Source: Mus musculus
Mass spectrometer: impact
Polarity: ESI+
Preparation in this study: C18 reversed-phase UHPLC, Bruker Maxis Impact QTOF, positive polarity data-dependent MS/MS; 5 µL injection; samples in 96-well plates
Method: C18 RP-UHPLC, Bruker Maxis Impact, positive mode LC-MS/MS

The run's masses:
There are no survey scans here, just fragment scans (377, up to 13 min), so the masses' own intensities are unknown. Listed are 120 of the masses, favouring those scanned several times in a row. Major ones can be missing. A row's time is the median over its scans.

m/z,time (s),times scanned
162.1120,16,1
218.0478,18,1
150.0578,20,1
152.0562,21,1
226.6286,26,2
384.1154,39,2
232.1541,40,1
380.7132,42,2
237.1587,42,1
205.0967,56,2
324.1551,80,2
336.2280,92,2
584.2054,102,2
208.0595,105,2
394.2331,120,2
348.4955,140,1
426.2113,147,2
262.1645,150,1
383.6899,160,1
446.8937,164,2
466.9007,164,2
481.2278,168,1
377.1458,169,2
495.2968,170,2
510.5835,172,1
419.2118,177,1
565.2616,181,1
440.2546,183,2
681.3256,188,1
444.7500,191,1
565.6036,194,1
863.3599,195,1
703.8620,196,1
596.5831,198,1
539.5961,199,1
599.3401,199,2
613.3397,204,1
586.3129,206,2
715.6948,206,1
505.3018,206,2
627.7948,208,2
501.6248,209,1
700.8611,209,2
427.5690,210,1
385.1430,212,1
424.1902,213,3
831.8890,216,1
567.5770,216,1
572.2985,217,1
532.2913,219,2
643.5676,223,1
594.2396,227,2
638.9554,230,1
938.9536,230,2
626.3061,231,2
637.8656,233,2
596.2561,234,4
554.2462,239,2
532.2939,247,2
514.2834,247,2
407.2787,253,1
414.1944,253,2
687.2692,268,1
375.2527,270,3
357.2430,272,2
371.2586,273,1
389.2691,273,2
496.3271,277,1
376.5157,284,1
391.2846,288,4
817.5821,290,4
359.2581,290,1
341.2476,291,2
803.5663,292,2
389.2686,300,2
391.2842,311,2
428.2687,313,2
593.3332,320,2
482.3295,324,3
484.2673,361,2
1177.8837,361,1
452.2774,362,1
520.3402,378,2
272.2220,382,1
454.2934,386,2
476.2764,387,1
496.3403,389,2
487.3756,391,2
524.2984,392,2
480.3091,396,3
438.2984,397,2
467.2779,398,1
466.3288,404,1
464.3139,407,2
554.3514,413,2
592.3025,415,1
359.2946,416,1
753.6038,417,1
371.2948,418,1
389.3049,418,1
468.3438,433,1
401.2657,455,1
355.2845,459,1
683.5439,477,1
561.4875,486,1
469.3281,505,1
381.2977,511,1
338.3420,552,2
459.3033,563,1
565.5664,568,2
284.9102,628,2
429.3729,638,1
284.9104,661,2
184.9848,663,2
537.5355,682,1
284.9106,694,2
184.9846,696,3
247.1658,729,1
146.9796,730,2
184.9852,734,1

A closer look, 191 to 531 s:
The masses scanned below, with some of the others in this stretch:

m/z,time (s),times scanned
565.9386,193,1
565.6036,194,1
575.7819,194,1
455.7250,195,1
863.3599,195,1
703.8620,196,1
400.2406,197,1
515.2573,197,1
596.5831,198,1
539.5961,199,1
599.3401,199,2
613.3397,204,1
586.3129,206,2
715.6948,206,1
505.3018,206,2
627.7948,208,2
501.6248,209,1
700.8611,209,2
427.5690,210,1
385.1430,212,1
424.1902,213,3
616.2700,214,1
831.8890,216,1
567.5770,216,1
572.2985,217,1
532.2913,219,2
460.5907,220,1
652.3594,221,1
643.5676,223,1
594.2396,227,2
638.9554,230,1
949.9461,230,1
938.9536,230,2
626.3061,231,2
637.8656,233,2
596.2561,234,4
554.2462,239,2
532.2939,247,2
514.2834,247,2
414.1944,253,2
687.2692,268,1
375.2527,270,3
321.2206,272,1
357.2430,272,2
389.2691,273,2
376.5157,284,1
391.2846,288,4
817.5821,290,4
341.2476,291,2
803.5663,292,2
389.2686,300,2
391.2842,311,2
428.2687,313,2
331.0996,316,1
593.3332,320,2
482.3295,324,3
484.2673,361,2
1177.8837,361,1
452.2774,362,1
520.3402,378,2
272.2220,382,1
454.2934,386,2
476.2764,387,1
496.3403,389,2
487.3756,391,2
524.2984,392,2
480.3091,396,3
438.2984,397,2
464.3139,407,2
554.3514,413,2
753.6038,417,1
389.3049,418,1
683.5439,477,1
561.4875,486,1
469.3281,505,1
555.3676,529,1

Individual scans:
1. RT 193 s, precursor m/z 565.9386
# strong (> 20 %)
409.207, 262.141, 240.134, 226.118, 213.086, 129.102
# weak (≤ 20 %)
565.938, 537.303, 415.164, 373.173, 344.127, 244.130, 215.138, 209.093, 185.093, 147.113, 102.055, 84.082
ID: By mass alone: 129.102 C6H13N2O+, 102.055 C4H8NO2+.

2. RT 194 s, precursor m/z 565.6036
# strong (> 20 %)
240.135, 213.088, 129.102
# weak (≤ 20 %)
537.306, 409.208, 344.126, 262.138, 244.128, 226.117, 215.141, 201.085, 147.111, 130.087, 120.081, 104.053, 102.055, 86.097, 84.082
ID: By mass alone: 129.102 C6H13N2O+, 120.081 C8H10N+, 102.055 C4H8NO2+, 86.097 C5H12N+.

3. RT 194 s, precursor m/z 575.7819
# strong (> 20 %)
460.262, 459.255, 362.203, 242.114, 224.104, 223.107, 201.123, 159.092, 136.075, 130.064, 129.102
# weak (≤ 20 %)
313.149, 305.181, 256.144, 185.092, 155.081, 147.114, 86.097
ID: By mass alone: 155.081 C7H11N2O2+, 136.075 C8H10NO+, 130.064 C9H8N+, 129.102 C6H13N2O+.

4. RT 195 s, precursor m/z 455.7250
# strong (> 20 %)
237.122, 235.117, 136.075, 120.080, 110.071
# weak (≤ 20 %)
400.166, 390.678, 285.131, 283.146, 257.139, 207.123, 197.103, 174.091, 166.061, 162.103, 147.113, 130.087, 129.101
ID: By mass alone: 147.113 C6H15N2O2+, 120.080 C8H10N+.

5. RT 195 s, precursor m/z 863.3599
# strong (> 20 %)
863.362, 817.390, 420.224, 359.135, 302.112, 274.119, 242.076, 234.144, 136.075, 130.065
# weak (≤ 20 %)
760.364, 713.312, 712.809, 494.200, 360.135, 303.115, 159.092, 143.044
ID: By mass alone: 143.044 C5H7N2O3+, 136.075 C8H10NO+, 130.065 C9H8N+.

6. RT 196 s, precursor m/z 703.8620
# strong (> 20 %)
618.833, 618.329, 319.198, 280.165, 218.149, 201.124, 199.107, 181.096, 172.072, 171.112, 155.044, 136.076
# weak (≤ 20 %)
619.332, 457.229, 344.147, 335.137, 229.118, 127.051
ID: By mass alone: 171.112 C8H15N2O2+, 155.044 C6H7N2O3+, 136.076 C8H10NO+.

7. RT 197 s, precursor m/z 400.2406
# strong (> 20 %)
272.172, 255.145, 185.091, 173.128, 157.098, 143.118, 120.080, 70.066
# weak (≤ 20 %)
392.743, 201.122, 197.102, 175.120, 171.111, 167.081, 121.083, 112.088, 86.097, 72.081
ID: By mass alone: 173.128 C8H17N2O2+, 167.081 C8H11N2O2+, 143.118 C7H15N2O+, 120.080 C8H10N+, 86.097 C5H12N+.

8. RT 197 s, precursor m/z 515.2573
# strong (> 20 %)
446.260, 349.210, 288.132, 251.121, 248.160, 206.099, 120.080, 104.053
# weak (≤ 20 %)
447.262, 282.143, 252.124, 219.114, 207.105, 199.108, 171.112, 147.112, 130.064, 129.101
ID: By mass alone: 171.112 C8H15N2O2+, 147.112 C6H15N2O2+, 120.080 C8H10N+.

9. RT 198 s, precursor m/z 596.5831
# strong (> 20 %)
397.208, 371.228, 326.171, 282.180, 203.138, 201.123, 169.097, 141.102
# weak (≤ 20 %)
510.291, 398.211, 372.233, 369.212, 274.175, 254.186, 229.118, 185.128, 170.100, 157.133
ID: By mass alone: 169.097 C8H13N2O2+, 157.133 C8H17N2O+, 141.102 C7H13N2O+.

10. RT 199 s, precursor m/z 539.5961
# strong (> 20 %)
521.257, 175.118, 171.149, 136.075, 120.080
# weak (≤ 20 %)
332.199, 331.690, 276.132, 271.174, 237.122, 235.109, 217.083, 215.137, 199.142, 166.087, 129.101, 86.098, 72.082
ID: By mass alone: 171.149 C9H19N2O+, 120.080 C8H10N+.

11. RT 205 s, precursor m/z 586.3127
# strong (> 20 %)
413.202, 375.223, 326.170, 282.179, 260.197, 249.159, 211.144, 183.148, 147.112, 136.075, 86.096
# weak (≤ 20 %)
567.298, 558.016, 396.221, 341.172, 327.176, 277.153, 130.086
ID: By mass alone: 147.112 C6H15N2O2+, 136.075 C8H10NO+, 130.086 C6H12NO2+, 86.096 C5H12N+. Tentative formulas, best first: C31H44N3O8+ 0.42.

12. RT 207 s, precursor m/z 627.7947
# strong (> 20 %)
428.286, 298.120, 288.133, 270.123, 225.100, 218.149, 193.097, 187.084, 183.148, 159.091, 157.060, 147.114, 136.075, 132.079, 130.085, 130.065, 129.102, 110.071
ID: By mass alone: 159.091 C10H11N2+, 157.060 C6H9N2O3+, 136.075 C8H10NO+, 130.065 C9H8N+, 129.102 C6H13N2O+, 110.071 C5H8N3+.

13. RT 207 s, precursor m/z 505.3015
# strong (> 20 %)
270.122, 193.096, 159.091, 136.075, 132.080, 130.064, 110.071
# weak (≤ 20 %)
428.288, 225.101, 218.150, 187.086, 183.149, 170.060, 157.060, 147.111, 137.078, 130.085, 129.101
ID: Likely formula C26H40N4O6 ([M+H]+, ion C26H41N4O6+). This scan alone may not settle the call. (p = 0.81).
Peak assignments:
270.122 = C15H16N3O2+
225.101 = C14H13N2O+
193.096 = C10H13N2O2+
187.086 = C11H11N2O+
183.149 = C10H19N2O+
170.060 = C11H8NO+
159.091 = C10H11N2+
157.060 = C6H9N2O3+
136.075 = C8H10NO+
132.080 = C9H10N+
130.085 = C6H12NO2+
130.064 = C9H8N+
129.101 = C6H13N2O+
110.071 = C5H8N3+

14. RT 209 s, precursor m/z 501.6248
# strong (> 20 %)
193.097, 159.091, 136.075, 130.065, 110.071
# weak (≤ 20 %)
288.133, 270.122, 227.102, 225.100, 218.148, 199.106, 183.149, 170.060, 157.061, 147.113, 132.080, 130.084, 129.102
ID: By mass alone: 159.091 C10H11N2+, 147.113 C6H15N2O2+, 136.075 C8H10NO+, 132.080 C9H10N+, 130.065 C9H8N+, 129.102 C6H13N2O+, 110.071 C5H8N3+.

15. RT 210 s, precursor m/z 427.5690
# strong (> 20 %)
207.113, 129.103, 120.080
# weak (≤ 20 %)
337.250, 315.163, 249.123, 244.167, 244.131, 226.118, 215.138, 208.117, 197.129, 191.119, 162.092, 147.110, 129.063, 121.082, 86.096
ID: By mass alone: 120.080 C8H10N+, 86.096 C5H12N+.

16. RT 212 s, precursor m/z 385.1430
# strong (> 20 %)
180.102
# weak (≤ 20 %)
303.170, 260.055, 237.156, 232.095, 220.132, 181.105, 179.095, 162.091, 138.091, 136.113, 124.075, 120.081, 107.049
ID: Tentative formulas, best first: C17H25N2O6S+ 0.72. Top candidate: [M+H]+ of C17H24N2O6S. Under C17H25N2O6S+: assigned ions: 303.170 C17H23N2O3+, 220.132 C13H18NO2+, 180.102 C10H14NO2+, 124.075 C7H10NO+.

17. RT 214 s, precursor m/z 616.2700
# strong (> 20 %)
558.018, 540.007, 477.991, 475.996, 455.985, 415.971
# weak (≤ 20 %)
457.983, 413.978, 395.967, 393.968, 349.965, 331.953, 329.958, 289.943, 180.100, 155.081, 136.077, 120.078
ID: By mass alone: 155.081 C7H11N2O2+.

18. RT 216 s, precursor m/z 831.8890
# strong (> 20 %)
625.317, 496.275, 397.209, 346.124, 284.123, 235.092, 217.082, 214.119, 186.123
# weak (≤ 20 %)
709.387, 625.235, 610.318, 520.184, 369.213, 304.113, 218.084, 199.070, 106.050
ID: By mass alone: 106.050 C3H8NO3+.

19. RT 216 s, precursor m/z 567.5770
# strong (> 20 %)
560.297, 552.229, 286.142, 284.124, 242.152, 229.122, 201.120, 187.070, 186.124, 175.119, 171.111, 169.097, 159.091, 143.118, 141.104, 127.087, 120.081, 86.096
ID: By mass alone: 169.097 C8H13N2O2+, 159.091 C10H11N2+, 120.081 C8H10N+, 86.096 C5H12N+.

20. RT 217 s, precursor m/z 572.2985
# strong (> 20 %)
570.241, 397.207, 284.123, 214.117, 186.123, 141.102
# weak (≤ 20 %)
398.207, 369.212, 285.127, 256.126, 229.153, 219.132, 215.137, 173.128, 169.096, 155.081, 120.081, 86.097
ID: By mass alone: 173.128 C8H17N2O2+, 169.096 C8H13N2O2+, 155.081 C7H11N2O2+, 141.102 C7H13N2O+.

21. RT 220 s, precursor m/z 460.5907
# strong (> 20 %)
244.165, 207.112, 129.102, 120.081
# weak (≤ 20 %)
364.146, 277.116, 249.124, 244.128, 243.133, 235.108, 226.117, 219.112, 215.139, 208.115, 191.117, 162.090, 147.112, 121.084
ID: By mass alone: 147.112 C6H15N2O2+, 129.102 C6H13N2O+, 120.081 C8H10N+.

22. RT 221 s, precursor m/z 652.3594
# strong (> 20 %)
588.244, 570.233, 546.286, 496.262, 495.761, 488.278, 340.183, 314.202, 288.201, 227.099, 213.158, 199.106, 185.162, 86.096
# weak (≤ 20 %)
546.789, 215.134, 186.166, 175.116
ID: By mass alone: 86.096 C5H12N+.

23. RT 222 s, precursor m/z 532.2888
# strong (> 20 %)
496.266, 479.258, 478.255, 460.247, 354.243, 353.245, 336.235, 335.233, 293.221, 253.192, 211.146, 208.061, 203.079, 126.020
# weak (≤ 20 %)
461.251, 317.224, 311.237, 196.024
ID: Neutral losses: 2 H2O to 496.266, 3 H2O to 478.255.

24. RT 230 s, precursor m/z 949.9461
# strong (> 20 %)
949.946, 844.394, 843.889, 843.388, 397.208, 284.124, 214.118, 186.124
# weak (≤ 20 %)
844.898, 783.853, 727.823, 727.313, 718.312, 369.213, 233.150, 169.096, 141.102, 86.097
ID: By mass alone: 141.102 C7H13N2O+.

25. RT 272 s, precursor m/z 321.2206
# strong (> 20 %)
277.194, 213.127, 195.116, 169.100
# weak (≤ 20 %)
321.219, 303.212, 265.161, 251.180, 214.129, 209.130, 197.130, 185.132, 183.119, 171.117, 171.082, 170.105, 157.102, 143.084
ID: Tentative composition C23H29O+. This scan alone may not settle the call. (p = 0.73).
Peak assignments:
321.219 = precursor
277.194 = C21H25+ loss of C2H4O
251.180 = C19H23+ loss of C4H6O
213.127 = C15H17O+
195.116 = C15H15+
185.132 = C14H17+
171.117 = C13H15+
169.100 = C13H13+
157.102 = C12H13+

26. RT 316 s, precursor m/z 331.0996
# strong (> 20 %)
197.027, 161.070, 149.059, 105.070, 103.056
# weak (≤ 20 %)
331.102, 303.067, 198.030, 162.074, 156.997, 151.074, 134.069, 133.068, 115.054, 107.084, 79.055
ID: [M+H]+ of C18H18O4S, probably 4,4'-Sulfonylbis[2-(prop-2-en-1-yl)phenol], C=CCc1cc(S(=O)(=O)c2ccc(O)c(CC=C)c2)ccc1O. (p = 0.79). Class: Benzene and substituted derivatives.
Candidates for C18H18O4S [M+H]+, with the chance of each:
4,4'-Sulfonylbis[2-(prop-2-en-1-yl)phenol], C=CCc1cc(S(=O)(=O)c2ccc(O)c(CC=C)c2)ccc1O (0.79)
1-prop-2-enoxy-4-(4-prop-2-enoxyphenyl)sulfonylbenzene, C=CCOc1ccc(S(=O)(=O)c2ccc(OCC=C)cc2)cc1 (0.12)
other (0.09)
Peak assignments:
331.102 = precursor
303.067 = C16H15O4S+ loss of C2H4
197.027 = C9H9O3S+ (piece *S(=O)(=O)c1ccc(O)c(CC=C)c1)
149.059 = C9H9O2+
133.068 = C6H13OS+
115.054 = C9H7+
105.070 = C8H9+

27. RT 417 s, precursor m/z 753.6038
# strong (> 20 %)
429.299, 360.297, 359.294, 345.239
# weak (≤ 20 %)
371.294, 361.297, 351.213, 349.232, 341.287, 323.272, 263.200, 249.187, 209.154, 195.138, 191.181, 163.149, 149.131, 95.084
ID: Ion formula C48H81O6+; adduct and structure open. This scan alone may not settle the call. (p = 0.98).
Peak assignments:
429.299 = C27H41O4+
371.294 = C25H39O2+
359.294 = C24H39O2+
323.272 = C24H35+
263.200 = C17H27O2+
209.154 = C13H21O2+
195.138 = C12H19O2+
149.131 = C11H17+

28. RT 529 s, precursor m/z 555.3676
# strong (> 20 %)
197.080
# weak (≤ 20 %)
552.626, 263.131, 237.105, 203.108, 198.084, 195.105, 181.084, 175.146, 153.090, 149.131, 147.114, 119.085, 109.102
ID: Tentative composition C34H51O6+. (p = 0.77).
Peak assignments:
197.080 = C10H13O4+
153.090 = C9H13O2+
149.131 = C11H17+
119.085 = C9H11+
109.102 = C8H13+

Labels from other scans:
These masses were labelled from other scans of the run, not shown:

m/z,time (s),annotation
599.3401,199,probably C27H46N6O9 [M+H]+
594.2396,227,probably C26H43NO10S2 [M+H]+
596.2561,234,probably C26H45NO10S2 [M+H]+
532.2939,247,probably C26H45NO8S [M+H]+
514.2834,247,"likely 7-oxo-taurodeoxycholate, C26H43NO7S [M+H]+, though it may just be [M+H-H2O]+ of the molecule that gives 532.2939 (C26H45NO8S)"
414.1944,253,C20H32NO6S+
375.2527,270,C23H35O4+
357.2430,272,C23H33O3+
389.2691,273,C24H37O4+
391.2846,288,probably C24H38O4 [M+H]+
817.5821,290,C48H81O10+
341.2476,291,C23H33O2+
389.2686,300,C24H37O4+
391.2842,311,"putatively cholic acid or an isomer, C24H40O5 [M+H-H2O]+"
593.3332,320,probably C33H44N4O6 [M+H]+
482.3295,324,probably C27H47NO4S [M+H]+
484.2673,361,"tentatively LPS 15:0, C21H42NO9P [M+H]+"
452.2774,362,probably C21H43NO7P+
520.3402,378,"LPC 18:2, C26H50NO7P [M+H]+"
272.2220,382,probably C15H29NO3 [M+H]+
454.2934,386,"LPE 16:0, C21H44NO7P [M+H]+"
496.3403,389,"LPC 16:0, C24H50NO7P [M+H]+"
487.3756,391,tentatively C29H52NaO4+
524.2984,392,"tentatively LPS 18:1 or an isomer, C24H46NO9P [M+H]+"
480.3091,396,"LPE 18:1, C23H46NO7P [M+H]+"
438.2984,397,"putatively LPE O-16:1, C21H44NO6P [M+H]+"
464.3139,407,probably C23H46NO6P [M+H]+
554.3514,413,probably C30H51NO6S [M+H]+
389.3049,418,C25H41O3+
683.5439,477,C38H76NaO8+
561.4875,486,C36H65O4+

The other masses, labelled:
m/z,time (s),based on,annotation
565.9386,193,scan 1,unassigned
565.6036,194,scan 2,unassigned
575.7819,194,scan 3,unassigned
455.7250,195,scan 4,unassigned
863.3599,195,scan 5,unassigned
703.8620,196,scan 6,unassigned
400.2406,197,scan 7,unassigned
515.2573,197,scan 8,unassigned
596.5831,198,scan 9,unassigned
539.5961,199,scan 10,unassigned
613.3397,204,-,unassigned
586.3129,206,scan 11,unassigned
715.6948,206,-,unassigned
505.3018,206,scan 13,probably C26H40N4O6 [M+H]+
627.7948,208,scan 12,unassigned
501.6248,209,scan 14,unassigned
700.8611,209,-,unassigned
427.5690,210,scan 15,unassigned
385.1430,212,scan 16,unassigned
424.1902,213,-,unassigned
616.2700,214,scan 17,unassigned
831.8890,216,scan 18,unassigned
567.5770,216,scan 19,unassigned
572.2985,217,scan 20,unassigned
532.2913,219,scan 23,unassigned
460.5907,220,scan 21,unassigned
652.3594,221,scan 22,unassigned
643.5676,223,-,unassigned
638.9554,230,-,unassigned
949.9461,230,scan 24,unassigned
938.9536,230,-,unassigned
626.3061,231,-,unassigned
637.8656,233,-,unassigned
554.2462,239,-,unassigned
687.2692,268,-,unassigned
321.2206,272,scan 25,tentatively C23H29O+
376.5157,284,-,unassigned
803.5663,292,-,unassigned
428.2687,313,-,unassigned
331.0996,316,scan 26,"likely 4,4'-Sulfonylbis[2-(prop-2-en-1-yl)phenol], C18H18O4S [M+H]+, usually a lab contaminant"
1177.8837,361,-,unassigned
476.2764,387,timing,probably [M+Na]+ of the molecule that gives 454.2934 (LPE 16:0)
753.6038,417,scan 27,probably C48H81O6+
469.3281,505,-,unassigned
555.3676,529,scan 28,tentatively C34H51O6+

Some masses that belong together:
- At 386 s, 2 masses probably come from one molecule, LPE 16:0 (C21H44NO7P): 454.2934 [M+H]+ and 476.2764 [M+Na]+.